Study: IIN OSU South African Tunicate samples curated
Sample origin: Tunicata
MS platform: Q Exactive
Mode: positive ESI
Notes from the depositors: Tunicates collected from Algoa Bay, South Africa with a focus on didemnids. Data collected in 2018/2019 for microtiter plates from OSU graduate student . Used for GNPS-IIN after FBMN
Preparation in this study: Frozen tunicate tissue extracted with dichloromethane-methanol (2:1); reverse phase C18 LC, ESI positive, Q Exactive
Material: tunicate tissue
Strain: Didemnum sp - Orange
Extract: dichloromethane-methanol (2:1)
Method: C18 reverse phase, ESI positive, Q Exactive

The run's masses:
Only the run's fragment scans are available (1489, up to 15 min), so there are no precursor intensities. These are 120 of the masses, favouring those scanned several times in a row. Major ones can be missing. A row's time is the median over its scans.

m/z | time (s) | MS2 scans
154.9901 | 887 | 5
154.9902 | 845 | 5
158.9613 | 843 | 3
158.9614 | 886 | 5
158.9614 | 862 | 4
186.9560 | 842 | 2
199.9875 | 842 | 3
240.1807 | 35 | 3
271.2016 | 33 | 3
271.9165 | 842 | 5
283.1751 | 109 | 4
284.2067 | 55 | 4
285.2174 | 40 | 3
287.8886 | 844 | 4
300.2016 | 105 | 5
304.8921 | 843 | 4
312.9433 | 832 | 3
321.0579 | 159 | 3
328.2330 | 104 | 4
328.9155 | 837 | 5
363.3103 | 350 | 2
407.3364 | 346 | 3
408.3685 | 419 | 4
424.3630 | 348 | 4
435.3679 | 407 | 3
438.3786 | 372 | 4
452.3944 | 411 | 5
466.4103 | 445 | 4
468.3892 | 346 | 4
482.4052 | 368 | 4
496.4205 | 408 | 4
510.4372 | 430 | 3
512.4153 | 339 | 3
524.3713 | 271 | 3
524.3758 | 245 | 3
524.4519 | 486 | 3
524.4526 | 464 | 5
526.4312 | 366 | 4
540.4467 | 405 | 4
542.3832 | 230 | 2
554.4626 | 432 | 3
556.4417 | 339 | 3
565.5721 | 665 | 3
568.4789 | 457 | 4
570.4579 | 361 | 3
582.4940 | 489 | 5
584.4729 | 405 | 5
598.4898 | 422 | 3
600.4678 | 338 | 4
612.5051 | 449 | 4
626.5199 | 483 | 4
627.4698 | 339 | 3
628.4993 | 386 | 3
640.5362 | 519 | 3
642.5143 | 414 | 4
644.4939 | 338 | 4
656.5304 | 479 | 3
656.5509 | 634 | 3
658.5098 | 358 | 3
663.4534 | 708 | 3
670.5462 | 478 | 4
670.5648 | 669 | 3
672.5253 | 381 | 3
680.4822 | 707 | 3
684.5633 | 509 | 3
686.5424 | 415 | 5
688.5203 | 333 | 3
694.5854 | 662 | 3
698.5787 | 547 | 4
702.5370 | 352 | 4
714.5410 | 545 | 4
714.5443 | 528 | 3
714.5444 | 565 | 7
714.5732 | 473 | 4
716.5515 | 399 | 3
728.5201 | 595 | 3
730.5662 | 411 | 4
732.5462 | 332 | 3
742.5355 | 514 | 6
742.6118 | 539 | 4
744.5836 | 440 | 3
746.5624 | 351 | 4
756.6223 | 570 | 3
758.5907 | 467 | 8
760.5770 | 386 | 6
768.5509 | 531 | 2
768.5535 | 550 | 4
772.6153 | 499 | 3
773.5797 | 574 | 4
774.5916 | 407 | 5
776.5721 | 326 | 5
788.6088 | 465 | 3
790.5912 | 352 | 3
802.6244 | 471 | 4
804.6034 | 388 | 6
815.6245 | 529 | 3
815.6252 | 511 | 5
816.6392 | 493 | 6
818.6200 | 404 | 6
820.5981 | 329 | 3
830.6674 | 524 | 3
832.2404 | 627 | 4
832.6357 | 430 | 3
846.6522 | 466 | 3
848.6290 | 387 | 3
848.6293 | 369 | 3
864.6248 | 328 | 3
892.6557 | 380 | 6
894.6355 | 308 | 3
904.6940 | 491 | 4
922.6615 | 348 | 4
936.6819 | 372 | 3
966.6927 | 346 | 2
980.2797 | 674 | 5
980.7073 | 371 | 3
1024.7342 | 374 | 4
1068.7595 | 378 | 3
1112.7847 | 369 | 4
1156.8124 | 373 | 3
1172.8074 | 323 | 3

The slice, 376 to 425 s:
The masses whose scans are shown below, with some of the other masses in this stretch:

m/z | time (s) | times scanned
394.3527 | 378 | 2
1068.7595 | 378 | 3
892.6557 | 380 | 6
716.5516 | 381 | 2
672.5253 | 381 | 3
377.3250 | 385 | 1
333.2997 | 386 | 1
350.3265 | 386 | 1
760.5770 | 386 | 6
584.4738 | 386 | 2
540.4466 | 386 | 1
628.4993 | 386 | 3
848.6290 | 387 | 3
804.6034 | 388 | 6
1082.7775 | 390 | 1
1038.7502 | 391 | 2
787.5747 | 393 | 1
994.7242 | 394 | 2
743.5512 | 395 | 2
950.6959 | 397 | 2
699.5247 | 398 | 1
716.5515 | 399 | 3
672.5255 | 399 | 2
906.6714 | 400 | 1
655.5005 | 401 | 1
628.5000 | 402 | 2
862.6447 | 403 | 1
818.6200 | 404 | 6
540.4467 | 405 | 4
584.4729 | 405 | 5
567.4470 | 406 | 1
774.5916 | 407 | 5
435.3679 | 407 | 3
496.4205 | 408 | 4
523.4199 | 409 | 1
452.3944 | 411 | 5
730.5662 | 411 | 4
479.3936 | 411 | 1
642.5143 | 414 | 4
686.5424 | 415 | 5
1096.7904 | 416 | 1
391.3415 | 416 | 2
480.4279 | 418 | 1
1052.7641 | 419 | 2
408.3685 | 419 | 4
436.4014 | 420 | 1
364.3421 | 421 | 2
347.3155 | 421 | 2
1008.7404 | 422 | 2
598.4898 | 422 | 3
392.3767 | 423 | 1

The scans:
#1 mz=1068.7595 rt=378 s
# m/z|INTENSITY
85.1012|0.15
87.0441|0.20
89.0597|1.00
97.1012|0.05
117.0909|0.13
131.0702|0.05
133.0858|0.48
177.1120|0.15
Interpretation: [M+NH4]+ of C52H106O20; a weak lead is CCCCCCCCCCCCCCOCCOCCOCCOCCOCCOCCOCCOCCOCCOCCOCCOCCOCCOCCOCCOCCOCCOCCOCCO or something close to it.
Possible structures for C52H106O20 [M+NH4]+ (probability):
  CCCCCCCCCCCCCCOCCOCCOCCOCCOCCOCCOCCOCCOCCOCCOCCOCCOCCOCCOCCOCCOCCOCCOCCO, p=0.34
  something else, p=0.66
Peak formulas, by exact mass:
  m/z 131.0702 C6H11O3+
  m/z 117.0909 C6H13O2+
  m/z 97.1012 C7H13+
  m/z 89.0597 C4H9O2+
  m/z 87.0441 C4H7O2+
  m/z 85.1012 C6H13+

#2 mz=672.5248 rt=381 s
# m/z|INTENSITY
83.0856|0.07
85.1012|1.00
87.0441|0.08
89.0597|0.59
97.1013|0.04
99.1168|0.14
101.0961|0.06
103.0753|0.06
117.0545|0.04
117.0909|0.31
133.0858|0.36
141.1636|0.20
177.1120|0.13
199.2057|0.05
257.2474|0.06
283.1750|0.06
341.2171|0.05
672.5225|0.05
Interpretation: C34H74NO11+; most likely C34H70O11 as [M+NH4]+. No structure assigned. Class: Organooxygen compounds.
Peak formulas, by exact mass:
  m/z 672.5225 C34H74NO11+ (precursor)
  m/z 341.2171 C15H33O8+
  m/z 283.1750 C12H27O7+
  m/z 257.2474 C16H33O2+
  m/z 199.2057 C13H27O+
  m/z 141.1636 C10H21+
  m/z 117.0909 C6H13O2+
  m/z 117.0545 C5H9O3+
  m/z 103.0753 C5H11O2+
  m/z 101.0961 C6H13O+
  m/z 99.1168 C7H15+
  m/z 97.1013 C7H13+
  m/z 89.0597 C4H9O2+
  m/z 87.0441 C4H7O2+
  m/z 85.1012 C6H13+
  m/z 83.0856 C6H11+

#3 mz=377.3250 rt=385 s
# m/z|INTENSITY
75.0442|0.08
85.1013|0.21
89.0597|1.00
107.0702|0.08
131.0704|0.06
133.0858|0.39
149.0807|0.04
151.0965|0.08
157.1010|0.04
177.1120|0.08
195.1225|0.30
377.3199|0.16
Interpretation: C21H45O5+; most likely C21H44O5 as [M+H]+. No structure assigned. Class: Organooxygen compounds.
Possible structures for C21H44O5 [M+H]+ (probability):
  2-[2-[2-(2-tridecoxyethoxy)ethoxy]ethoxy]ethanol, CCCCCCCCCCCCCOCCOCCOCCOCCO, p=0.43
  2-[2-[2-[2-(11-methyldodecoxy)ethoxy]ethoxy]ethoxy]ethanol, CC(C)CCCCCCCCCCOCCOCCOCCOCCO, p=0.05
  something else, p=0.52
Peak formulas, by exact mass:
  m/z 195.1225 C8H19O5+
  m/z 151.0965 C6H15O4+
  m/z 149.0807 C6H13O4+
  m/z 131.0704 C6H11O3+
  m/z 107.0702 C4H11O3+
  m/z 85.1013 C6H13+
  m/z 75.0442 C3H7O2+

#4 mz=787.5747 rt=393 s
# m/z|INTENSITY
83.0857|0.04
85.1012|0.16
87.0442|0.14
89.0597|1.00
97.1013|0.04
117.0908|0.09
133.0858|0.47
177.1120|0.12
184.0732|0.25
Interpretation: [M+H]+ of C40H82O14; a weak lead is CCCCCCCCCCCCCCOCCOCCOCCOCCOCCOCCOCCOCCOCCOCCOCCOCCOCCO or something close to it.
Possible structures for C40H82O14 [M+H]+ (probability):
  CCCCCCCCCCCCCCOCCOCCOCCOCCOCCOCCOCCOCCOCCOCCOCCOCCOCCO, p=0.41
  something else, p=0.59
Peak formulas, by exact mass:
  m/z 117.0908 C6H13O2+
  m/z 97.1013 C7H13+
  m/z 89.0597 C4H9O2+
  m/z 87.0442 C4H7O2+
  m/z 85.1012 C6H13+
  m/z 83.0857 C6H11+

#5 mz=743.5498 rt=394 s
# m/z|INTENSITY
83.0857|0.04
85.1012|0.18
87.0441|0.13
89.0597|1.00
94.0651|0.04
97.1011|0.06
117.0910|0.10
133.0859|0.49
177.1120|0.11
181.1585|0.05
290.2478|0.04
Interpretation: [M+H]+ of C38H78O13; a weak lead is CCCCCCCCCCCCCCOCCOCCOCCOCCOCCOCCOCCOCCOCCOCCOCCOCCO or something close to it. Class: Organooxygen compounds.
Possible structures for C38H78O13 [M+H]+ (probability):
  CCCCCCCCCCCCCCOCCOCCOCCOCCOCCOCCOCCOCCOCCOCCOCCOCCO, p=0.41
  something else, p=0.59
Peak formulas, by exact mass:
  m/z 181.1585 C12H21O+
  m/z 117.0910 C6H13O2+
  m/z 97.1011 C7H13+
  m/z 89.0597 C4H9O2+
  m/z 87.0441 C4H7O2+
  m/z 85.1012 C6H13+
  m/z 83.0857 C6H11+

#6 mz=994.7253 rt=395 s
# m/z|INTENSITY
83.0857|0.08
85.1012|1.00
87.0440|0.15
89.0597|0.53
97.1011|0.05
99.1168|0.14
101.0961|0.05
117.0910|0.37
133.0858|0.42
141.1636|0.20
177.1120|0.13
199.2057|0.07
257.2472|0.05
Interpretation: C49H104NO18+; most likely C49H100O18 as [M+NH4]+. No structure assigned.
Possible structures for C49H100O18 [M+NH4]+ (probability):
  CCCCCCCCCCCCCCCOCCOCCOCCOCCOCCOCCOCCOCCOCCOCCOCCOCCOCCOCCOCCOCCOCCO, p=0.44
  something else, p=0.56
Peak formulas, by exact mass:
  m/z 257.2472 C16H33O2+
  m/z 199.2057 C13H27O+
  m/z 141.1636 C10H21+
  m/z 117.0910 C6H13O2+
  m/z 101.0961 C6H13O+
  m/z 99.1168 C7H15+
  m/z 97.1011 C7H13+
  m/z 89.0597 C4H9O2+
  m/z 87.0440 C4H7O2+
  m/z 85.1012 C6H13+
  m/z 83.0857 C6H11+

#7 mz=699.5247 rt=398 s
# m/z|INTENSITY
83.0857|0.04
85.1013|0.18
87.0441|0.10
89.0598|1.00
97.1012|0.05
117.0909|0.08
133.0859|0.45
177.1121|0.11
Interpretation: [M+H]+ of C36H74O12; a weak lead is CCCCCCCCCCCCCCOCCOCCOCCOCCOCCOCCOCCOCCOCCOCCOCCO or something close to it. Class: Organooxygen compounds.
Peak formulas, by exact mass:
  m/z 117.0909 C6H13O2+
  m/z 97.1012 C7H13+
  m/z 89.0598 C4H9O2+
  m/z 87.0441 C4H7O2+
  m/z 85.1013 C6H13+
  m/z 83.0857 C6H11+

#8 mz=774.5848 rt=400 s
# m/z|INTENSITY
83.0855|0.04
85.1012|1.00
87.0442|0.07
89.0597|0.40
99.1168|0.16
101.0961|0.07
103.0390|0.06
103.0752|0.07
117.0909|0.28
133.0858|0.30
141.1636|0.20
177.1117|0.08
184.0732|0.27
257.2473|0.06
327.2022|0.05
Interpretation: Low-mass fragments fit 141.1636 C10H21+, 117.0909 C6H13O2+, 103.0752 C5H11O2+, 103.0390 C4H7O3+, 101.0961 C6H13O+, 99.1168 C7H15+, 89.0597 C4H9O2+, 87.0442 C4H7O2+, 85.1012 C6H13+.

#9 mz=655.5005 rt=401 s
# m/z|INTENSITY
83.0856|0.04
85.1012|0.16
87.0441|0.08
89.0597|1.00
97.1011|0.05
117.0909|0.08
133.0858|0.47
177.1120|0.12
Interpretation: [M+H]+ of C34H70O11; a weak lead is CCCCCCCCCCCCCCOCCOCCOCCOCCOCCOCCOCCOCCOCCOCCO or something close to it. Class: Organooxygen compounds.
Peak formulas, by exact mass:
  m/z 117.0909 C6H13O2+
  m/z 97.1011 C7H13+
  m/z 89.0597 C4H9O2+
  m/z 87.0441 C4H7O2+
  m/z 85.1012 C6H13+
  m/z 83.0856 C6H11+

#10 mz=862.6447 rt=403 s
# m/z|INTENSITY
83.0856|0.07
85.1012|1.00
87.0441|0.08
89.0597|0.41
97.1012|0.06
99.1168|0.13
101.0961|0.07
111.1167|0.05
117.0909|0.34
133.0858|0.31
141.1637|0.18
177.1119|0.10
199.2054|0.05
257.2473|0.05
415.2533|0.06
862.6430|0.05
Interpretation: C43H92NO15+; most likely C43H88O15 as [M+NH4]+. No structure assigned. Class: Organooxygen compounds.
Possible structures for C43H88O15 [M+NH4]+ (probability):
  CCCCCCCCCCOCC(C)OCC(C)OCC(C)OCC(C)OCC(C)OCCOCCOCCOCCOCCOCCOCCOCCOCCO (in silico), p=0.22
  something else, p=0.78
Peak formulas, by exact mass:
  m/z 862.6430 C43H92NO15+ (precursor)
  m/z 415.2533 C18H39O10+
  m/z 257.2473 C16H33O2+
  m/z 199.2054 C13H27O+
  m/z 141.1637 C10H21+
  m/z 117.0909 C6H13O2+
  m/z 111.1167 C8H15+
  m/z 101.0961 C6H13O+
  m/z 99.1168 C7H15+
  m/z 97.1012 C7H13+
  m/z 89.0597 C4H9O2+
  m/z 87.0441 C4H7O2+
  m/z 85.1012 C6H13+
  m/z 83.0856 C6H11+

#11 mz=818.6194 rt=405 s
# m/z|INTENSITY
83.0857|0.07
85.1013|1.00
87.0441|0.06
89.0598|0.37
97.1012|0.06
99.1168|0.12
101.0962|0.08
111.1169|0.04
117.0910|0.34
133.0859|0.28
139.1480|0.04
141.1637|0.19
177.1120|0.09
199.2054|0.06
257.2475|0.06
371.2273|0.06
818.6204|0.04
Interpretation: C41H88NO14+; most likely C41H84O14 as [M+NH4]+. No structure assigned. Class: Organooxygen compounds.
Possible structures for C41H84O14 [M+NH4]+ (probability):
  CCCCCCCCCCOCC(C)OCC(C)OCC(C)OCC(C)OCC(C)OCCOCCOCCOCCOCCOCCOCCOCCO (in silico), p=0.21
  something else, p=0.79
Peak formulas, by exact mass:
  m/z 818.6204 C41H88NO14+ (precursor)
  m/z 371.2273 C16H35O9+
  m/z 257.2475 C16H33O2+
  m/z 199.2054 C13H27O+
  m/z 141.1637 C10H21+
  m/z 139.1480 C10H19+
  m/z 117.0910 C6H13O2+
  m/z 111.1169 C8H15+
  m/z 101.0962 C6H13O+
  m/z 99.1168 C7H15+
  m/z 97.1012 C7H13+
  m/z 89.0598 C4H9O2+
  m/z 87.0441 C4H7O2+
  m/z 85.1013 C6H13+
  m/z 83.0857 C6H11+

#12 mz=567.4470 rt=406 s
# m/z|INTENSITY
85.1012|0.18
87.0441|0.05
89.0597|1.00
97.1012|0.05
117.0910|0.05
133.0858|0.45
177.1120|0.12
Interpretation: [M+H]+ of C30H62O9; a weak lead is CCCCCCCCCCCCCCOCCOCCOCCOCCOCCOCCOCCOCCO or something close to it. Class: Organooxygen compounds.
Peak formulas, by exact mass:
  m/z 117.0910 C6H13O2+
  m/z 97.1012 C7H13+
  m/z 89.0597 C4H9O2+
  m/z 87.0441 C4H7O2+
  m/z 85.1012 C6H13+

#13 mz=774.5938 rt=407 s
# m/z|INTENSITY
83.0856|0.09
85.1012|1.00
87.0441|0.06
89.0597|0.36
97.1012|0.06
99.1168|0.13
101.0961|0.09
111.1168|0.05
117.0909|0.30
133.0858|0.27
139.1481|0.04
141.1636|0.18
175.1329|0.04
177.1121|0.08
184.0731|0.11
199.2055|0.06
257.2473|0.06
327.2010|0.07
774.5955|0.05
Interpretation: C39H84NO13+; most likely C39H80O13 as [M+NH4]+. No structure assigned.
Possible structures for C39H80O13 [M+NH4]+ (probability):
  CCCCCCCCCCOCC(C)OCC(C)OCC(C)OCC(C)OCC(C)OCCOCCOCCOCCOCCOCCOCCO (in silico), p=0.22
  something else, p=0.78
Peak formulas, by exact mass:
  m/z 774.5955 C39H84NO13+ (precursor)
  m/z 327.2010 C14H31O8+
  m/z 257.2473 C16H33O2+
  m/z 199.2055 C13H27O+
  m/z 175.1329 C9H19O3+
  m/z 141.1636 C10H21+
  m/z 139.1481 C10H19+
  m/z 117.0909 C6H13O2+
  m/z 111.1168 C8H15+
  m/z 101.0961 C6H13O+
  m/z 99.1168 C7H15+
  m/z 97.1012 C7H13+
  m/z 89.0597 C4H9O2+
  m/z 87.0441 C4H7O2+
  m/z 85.1012 C6H13+
  m/z 83.0856 C6H11+

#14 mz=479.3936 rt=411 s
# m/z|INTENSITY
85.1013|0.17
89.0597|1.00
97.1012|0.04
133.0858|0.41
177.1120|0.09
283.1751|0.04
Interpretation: [M+H]+ of C26H54O7; a weak lead is 3,6,9,12,15,18-Hexaoxadotriacontan-1-ol, CCCCCCCCCCCCCCOCCOCCOCCOCCOCCOCCO or something close to it. Class: Organooxygen compounds.
Peak formulas, by exact mass:
  m/z 283.1751 C12H27O7+
  m/z 97.1012 C7H13+
  m/z 85.1013 C6H13+

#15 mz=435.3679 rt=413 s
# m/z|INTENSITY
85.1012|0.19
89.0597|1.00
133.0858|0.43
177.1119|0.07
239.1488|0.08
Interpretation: [M+H]+ of C24H50O6; a weak lead is CCCCCCCCCCCCCCOCCOCCOCCOCCOCCO or something close to it. Class: Organooxygen compounds.
Peak formulas, by exact mass:
  m/z 239.1488 C10H23O6+
  m/z 85.1012 C6H13+

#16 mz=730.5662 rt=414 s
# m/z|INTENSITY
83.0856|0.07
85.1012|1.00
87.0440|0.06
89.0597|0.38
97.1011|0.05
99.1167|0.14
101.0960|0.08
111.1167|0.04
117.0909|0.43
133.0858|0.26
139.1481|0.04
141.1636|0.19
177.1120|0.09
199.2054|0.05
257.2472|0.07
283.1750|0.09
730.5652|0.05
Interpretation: [M+NH4]+ of C37H76O12; a weak lead is CCCCCCCCCCCCCCCOCCOCCOCCOCCOCCOCCOCCOCCOCCOCCOCCO or something close to it.
Possible structures for C37H76O12 [M+NH4]+ (probability):
  CCCCCCCCCCCCCCCOCCOCCOCCOCCOCCOCCOCCOCCOCCOCCOCCO, p=0.41
  something else, p=0.59
Peak formulas, by exact mass:
  m/z 730.5652 C37H80NO12+ (precursor)
  m/z 283.1750 C12H27O7+
  m/z 257.2472 C16H33O2+
  m/z 199.2054 C13H27O+
  m/z 141.1636 C10H21+
  m/z 139.1481 C10H19+
  m/z 117.0909 C6H13O2+
  m/z 111.1167 C8H15+
  m/z 101.0960 C6H13O+
  m/z 99.1167 C7H15+
  m/z 97.1011 C7H13+
  m/z 89.0597 C4H9O2+
  m/z 87.0440 C4H7O2+
  m/z 85.1012 C6H13+
  m/z 83.0856 C6H11+

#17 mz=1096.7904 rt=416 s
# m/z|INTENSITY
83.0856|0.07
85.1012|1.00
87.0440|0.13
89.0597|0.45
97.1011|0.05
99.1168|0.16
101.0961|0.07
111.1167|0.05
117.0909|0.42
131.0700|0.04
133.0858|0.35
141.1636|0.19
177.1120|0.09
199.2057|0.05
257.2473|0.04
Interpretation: [M+NH4]+ of C54H110O20; a weak lead is CCCCCCCCCCCCCCCCOCCOCCOCCOCCOCCOCCOCCOCCOCCOCCOCCOCCOCCOCCOCCOCCOCCOCCOCCO or something close to it.
Possible structures for C54H110O20 [M+NH4]+ (probability):
  CCCCCCCCCCCCCCCCOCCOCCOCCOCCOCCOCCOCCOCCOCCOCCOCCOCCOCCOCCOCCOCCOCCOCCOCCO, p=0.19
  something else, p=0.81
Peak formulas, by exact mass:
  m/z 257.2473 C16H33O2+
  m/z 199.2057 C13H27O+
  m/z 141.1636 C10H21+
  m/z 131.0700 C6H11O3+
  m/z 117.0909 C6H13O2+
  m/z 111.1167 C8H15+
  m/z 101.0961 C6H13O+
  m/z 99.1168 C7H15+
  m/z 97.1011 C7H13+
  m/z 89.0597 C4H9O2+
  m/z 87.0440 C4H7O2+
  m/z 85.1012 C6H13+
  m/z 83.0856 C6H11+

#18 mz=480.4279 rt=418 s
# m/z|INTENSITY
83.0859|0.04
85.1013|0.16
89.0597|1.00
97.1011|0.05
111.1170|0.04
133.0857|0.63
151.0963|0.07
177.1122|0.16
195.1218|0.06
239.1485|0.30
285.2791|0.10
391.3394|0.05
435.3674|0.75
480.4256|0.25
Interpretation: [M+NH4]+ of C26H54O6; a weak lead is 2-[2-[2-[2-(2-hexadecoxyethoxy)ethoxy]ethoxy]ethoxy]ethanol, CCCCCCCCCCCCCCCCOCCOCCOCCOCCOCCO or something close to it.
Peak formulas, by exact mass:
  m/z 480.4256 C26H58NO6+ (precursor)
  m/z 435.3674 C24H51O6+ (C2H7N lost)
  m/z 239.1485 C10H23O6+
  m/z 195.1218 C8H19O5+
  m/z 151.0963 C6H15O4+
  m/z 111.1170 C8H15+
  m/z 97.1011 C7H13+
  m/z 85.1013 C6H13+
  m/z 83.0859 C6H11+

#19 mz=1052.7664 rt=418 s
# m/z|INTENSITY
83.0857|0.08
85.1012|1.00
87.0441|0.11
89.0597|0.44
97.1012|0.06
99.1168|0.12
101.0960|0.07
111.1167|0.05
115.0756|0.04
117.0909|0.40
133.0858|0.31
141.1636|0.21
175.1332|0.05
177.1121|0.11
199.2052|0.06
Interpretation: C52H110NO19+; most likely C52H106O19 as [M+NH4]+. No structure assigned. Class: Organooxygen compounds.
Possible structures for C52H106O19 [M+NH4]+ (probability):
  CCCCCCCCCCCCCCCCOCCOCCOCCOCCOCCOCCOCCOCCOCCOCCOCCOCCOCCOCCOCCOCCOCCOCCO, p=0.50
  something else, p=0.50
Peak formulas, by exact mass:
  m/z 199.2052 C13H27O+
  m/z 175.1332 C9H19O3+
  m/z 141.1636 C10H21+
  m/z 117.0909 C6H13O2+
  m/z 115.0756 C6H11O2+
  m/z 111.1167 C8H15+
  m/z 101.0960 C6H13O+
  m/z 99.1168 C7H15+
  m/z 97.1012 C7H13+
  m/z 89.0597 C4H9O2+
  m/z 87.0441 C4H7O2+
  m/z 85.1012 C6H13+
  m/z 83.0857 C6H11+

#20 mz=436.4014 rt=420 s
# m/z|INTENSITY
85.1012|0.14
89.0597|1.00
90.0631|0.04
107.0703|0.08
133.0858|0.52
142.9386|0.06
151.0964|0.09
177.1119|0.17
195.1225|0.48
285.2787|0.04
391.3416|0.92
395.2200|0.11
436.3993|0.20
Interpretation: [M+NH4]+ of C24H50O5; a weak lead is 2-[2-[2-(2-hexadecoxyethoxy)ethoxy]ethoxy]ethanol, CCCCCCCCCCCCCCCCOCCOCCOCCOCCO or something close to it. Class: Organooxygen compounds.
Peak formulas, by exact mass:
  m/z 436.3993 C24H54NO5+ (precursor)
  m/z 391.3416 C22H47O5+ (C2H7N lost)
  m/z 195.1225 C8H19O5+
  m/z 151.0964 C6H15O4+
  m/z 107.0703 C4H11O3+
  m/z 85.1012 C6H13+

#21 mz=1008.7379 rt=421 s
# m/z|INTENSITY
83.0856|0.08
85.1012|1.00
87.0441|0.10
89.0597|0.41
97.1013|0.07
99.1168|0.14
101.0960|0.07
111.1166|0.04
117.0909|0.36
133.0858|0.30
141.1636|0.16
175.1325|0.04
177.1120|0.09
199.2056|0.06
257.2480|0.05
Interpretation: Low-mass fragments fit 141.1636 C10H21+, 117.0909 C6H13O2+, 101.0960 C6H13O+, 99.1168 C7H15+, 97.1013 C7H13+, 89.0597 C4H9O2+, 87.0441 C4H7O2+, 85.1012 C6H13+, 83.0856 C6H11+.

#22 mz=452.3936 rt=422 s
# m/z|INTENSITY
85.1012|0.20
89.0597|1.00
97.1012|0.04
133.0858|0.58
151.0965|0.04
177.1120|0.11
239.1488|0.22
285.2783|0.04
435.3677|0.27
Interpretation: Appears at about the same time as scan 15, and together they fit one molecule, C24H50O6, as [M+H]+ there and [M+NH4]+ here. Likely CCCCCCCCCCCCCCOCCOCCOCCOCCOCCO or a close isomer (C24H50O6, [M+NH4]+). Class: Organooxygen compounds.
Peak formulas, by exact mass:
  m/z 435.3677 C24H51O6+ (NH3 lost)
  m/z 239.1488 C10H23O6+
  m/z 151.0965 C6H15O4+
  m/z 97.1012 C7H13+
  m/z 85.1012 C6H13+

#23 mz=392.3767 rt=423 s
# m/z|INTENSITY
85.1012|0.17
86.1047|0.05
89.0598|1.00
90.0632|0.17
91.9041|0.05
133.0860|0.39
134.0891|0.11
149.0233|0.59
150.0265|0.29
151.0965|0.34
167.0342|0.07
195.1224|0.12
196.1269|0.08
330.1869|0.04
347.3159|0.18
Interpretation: Low-mass fragments fit 89.0598 C4H9O2+, 85.1012 C6H13+.

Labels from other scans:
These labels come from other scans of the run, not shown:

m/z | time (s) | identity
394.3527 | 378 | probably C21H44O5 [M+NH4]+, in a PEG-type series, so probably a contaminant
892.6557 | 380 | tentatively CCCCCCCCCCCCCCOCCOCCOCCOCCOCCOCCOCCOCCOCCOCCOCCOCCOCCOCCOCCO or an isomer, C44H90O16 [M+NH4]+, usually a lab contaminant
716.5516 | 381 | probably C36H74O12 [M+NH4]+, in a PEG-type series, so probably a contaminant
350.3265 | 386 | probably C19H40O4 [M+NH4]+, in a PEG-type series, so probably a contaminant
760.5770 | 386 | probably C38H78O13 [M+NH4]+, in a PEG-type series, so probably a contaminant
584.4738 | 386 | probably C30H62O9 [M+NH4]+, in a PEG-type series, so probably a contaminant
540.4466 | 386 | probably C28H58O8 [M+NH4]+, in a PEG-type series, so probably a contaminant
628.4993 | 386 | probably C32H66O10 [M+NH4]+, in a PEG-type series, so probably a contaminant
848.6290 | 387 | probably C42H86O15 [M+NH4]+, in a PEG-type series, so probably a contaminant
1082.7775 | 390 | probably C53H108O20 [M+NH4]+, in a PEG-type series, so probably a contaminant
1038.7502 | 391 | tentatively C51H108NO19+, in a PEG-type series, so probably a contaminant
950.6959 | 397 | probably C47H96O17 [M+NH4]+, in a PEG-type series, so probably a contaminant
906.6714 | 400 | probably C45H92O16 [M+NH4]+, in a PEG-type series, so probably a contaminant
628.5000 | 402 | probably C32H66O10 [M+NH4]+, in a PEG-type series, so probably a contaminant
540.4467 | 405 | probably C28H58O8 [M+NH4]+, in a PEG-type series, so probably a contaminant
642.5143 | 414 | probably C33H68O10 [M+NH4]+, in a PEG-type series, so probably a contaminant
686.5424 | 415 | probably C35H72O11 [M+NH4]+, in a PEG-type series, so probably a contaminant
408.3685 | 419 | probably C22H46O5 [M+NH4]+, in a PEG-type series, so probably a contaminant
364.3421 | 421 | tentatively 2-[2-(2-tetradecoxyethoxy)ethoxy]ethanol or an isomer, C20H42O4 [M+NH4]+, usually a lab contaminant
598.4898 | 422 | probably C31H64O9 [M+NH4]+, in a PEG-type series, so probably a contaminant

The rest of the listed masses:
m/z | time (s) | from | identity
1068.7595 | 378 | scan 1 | tentatively CCCCCCCCCCCCCCOCCOCCOCCOCCOCCOCCOCCOCCOCCOCCOCCOCCOCCOCCOCCOCCOCCOCCOCCO or an isomer, C52H106O20 [M+NH4]+, usually a lab contaminant
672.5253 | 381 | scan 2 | probably C34H70O11 [M+NH4]+, in a PEG-type series, so probably a contaminant
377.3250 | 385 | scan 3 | probably C21H44O5 [M+H]+
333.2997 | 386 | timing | probably [M+H]+ of the molecule that gives 350.3265 (C19H40O4), in a PEG-type series, so probably a contaminant
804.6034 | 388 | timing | probably [M+NH4]+ of the molecule that gives 787.5747 (C40H82O14), usually a lab contaminant
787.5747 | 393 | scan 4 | tentatively CCCCCCCCCCCCCCOCCOCCOCCOCCOCCOCCOCCOCCOCCOCCOCCOCCOCCO or an isomer, C40H82O14 [M+H]+, usually a lab contaminant
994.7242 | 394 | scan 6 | probably C49H100O18 [M+NH4]+, in a PEG-type series, so probably a contaminant
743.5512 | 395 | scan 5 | tentatively CCCCCCCCCCCCCCOCCOCCOCCOCCOCCOCCOCCOCCOCCOCCOCCOCCO or an isomer, C38H78O13 [M+H]+, usually a lab contaminant
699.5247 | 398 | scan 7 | tentatively CCCCCCCCCCCCCCOCCOCCOCCOCCOCCOCCOCCOCCOCCOCCOCCO or an isomer, C36H74O12 [M+H]+, usually a lab contaminant
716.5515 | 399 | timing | probably [M+NH4]+ of the molecule that gives 699.5247 (C36H74O12), usually a lab contaminant
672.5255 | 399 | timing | probably [M+NH4]+ of the molecule that gives 655.5005 (C34H70O11), usually a lab contaminant
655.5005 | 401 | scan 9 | tentatively CCCCCCCCCCCCCCOCCOCCOCCOCCOCCOCCOCCOCCOCCOCCO or an isomer, C34H70O11 [M+H]+, usually a lab contaminant
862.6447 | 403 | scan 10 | probably C43H88O15 [M+NH4]+, in a PEG-type series, so probably a contaminant
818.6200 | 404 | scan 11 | probably C41H84O14 [M+NH4]+, in a PEG-type series, so probably a contaminant
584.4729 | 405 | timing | probably [M+NH4]+ of the molecule that gives 567.4470 (tentatively CCCCCCCCCCCCCCOCCOCCOCCOCCOCCOCCOCCOCCO or an isomer), usually a lab contaminant
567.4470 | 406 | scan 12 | tentatively CCCCCCCCCCCCCCOCCOCCOCCOCCOCCOCCOCCOCCO or an isomer, C30H62O9 [M+H]+, usually a lab contaminant
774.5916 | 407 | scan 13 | probably C39H80O13 [M+NH4]+, in a PEG-type series, so probably a contaminant
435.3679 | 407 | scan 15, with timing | probably [M+H]+ of the molecule that gives 452.3944 (likely CCCCCCCCCCCCCCOCCOCCOCCOCCOCCO or an isomer), usually a lab contaminant
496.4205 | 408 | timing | probably [M+NH4]+ of the molecule that gives 479.3936 (tentatively 3,6,9,12,15,18-Hexaoxadotriacontan-1-ol or an isomer), usually a lab contaminant
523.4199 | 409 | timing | probably [M+H]+ of the molecule that gives 540.4467 (C28H58O8), in a PEG-type series, so probably a contaminant
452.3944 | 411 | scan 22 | likely CCCCCCCCCCCCCCOCCOCCOCCOCCOCCO or an isomer, C24H50O6 [M+NH4]+, usually a lab contaminant
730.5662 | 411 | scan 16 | tentatively CCCCCCCCCCCCCCCOCCOCCOCCOCCOCCOCCOCCOCCOCCOCCOCCO or an isomer, C37H76O12 [M+NH4]+, usually a lab contaminant
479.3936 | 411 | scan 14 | tentatively 3,6,9,12,15,18-Hexaoxadotriacontan-1-ol or an isomer, C26H54O7 [M+H]+, usually a lab contaminant
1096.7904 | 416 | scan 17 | tentatively CCCCCCCCCCCCCCCCOCCOCCOCCOCCOCCOCCOCCOCCOCCOCCOCCOCCOCCOCCOCCOCCOCCOCCOCCO or an isomer, C54H110O20 [M+NH4]+, usually a lab contaminant
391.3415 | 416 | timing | probably [M+H]+ of the molecule that gives 408.3685 (C22H46O5), in a PEG-type series, so probably a contaminant
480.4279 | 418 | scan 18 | tentatively 2-[2-[2-[2-(2-hexadecoxyethoxy)ethoxy]ethoxy]ethoxy]ethanol or an isomer, C26H54O6 [M+NH4]+, usually a lab contaminant
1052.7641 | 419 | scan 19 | probably C52H106O19 [M+NH4]+, in a PEG-type series, so probably a contaminant
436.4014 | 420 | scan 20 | tentatively 2-[2-[2-(2-hexadecoxyethoxy)ethoxy]ethoxy]ethanol or an isomer, C24H50O5 [M+NH4]+, usually a lab contaminant
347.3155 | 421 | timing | probably [M+H]+ of the molecule that gives 364.3421 (tentatively 2-[2-(2-tetradecoxyethoxy)ethoxy]ethanol or an isomer), usually a lab contaminant
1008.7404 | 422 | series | likely a PEG-type polymer or detergent, one of a series 44.026 Da apart in neutral mass
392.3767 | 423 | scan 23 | no label

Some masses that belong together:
- At 386 s, 2 masses probably come from one molecule, C19H40O4, in a PEG-type series, so probably a contaminant: 350.3265 [M+NH4]+ and 333.2997 [M+H]+.
- At 393 s, 2 masses probably come from one molecule, tentatively CCCCCCCCCCCCCCOCCOCCOCCOCCOCCOCCOCCOCCOCCOCCOCCOCCOCCO or an isomer (C40H82O14), usually a lab contaminant: 787.5747 [M+H]+ and 804.6034 [M+NH4]+.
- At 398 s, 2 masses probably come from one molecule, tentatively CCCCCCCCCCCCCCOCCOCCOCCOCCOCCOCCOCCOCCOCCOCCOCCO or an isomer (C36H74O12), usually a lab contaminant: 699.5247 [M+H]+ and 716.5515 [M+NH4]+.
- At 401 s, 2 masses probably come from one molecule, tentatively CCCCCCCCCCCCCCOCCOCCOCCOCCOCCOCCOCCOCCOCCOCCO or an isomer (C34H70O11), usually a lab contaminant: 655.5005 [M+H]+ and 672.5255 [M+NH4]+.
- At 405 s, 2 masses probably come from one molecule, C28H58O8, in a PEG-type series, so probably a contaminant: 540.4467 [M+NH4]+ and 523.4199 [M+H]+.
- At 406 s, 2 masses probably come from one molecule, tentatively CCCCCCCCCCCCCCOCCOCCOCCOCCOCCOCCOCCOCCO or an isomer (C30H62O9), usually a lab contaminant: 567.4470 [M+H]+ and 584.4729 [M+NH4]+.
- At 411 s, 2 masses probably come from one molecule, likely CCCCCCCCCCCCCCOCCOCCOCCOCCOCCO or an isomer (C24H50O6), usually a lab contaminant: 452.3944 [M+NH4]+ and 435.3679 [M+H]+.
- At 411 s, 2 masses probably come from one molecule, tentatively 3,6,9,12,15,18-Hexaoxadotriacontan-1-ol or an isomer (C26H54O7), usually a lab contaminant: 479.3936 [M+H]+ and 496.4205 [M+NH4]+.
- At 419 s, 2 masses probably come from one molecule, C22H46O5, in a PEG-type series, so probably a contaminant: 408.3685 [M+NH4]+ and 391.3415 [M+H]+.
- At 421 s, 2 masses probably come from one molecule, tentatively 2-[2-(2-tetradecoxyethoxy)ethoxy]ethanol or an isomer (C20H42O4), usually a lab contaminant: 364.3421 [M+NH4]+ and 347.3155 [M+H]+.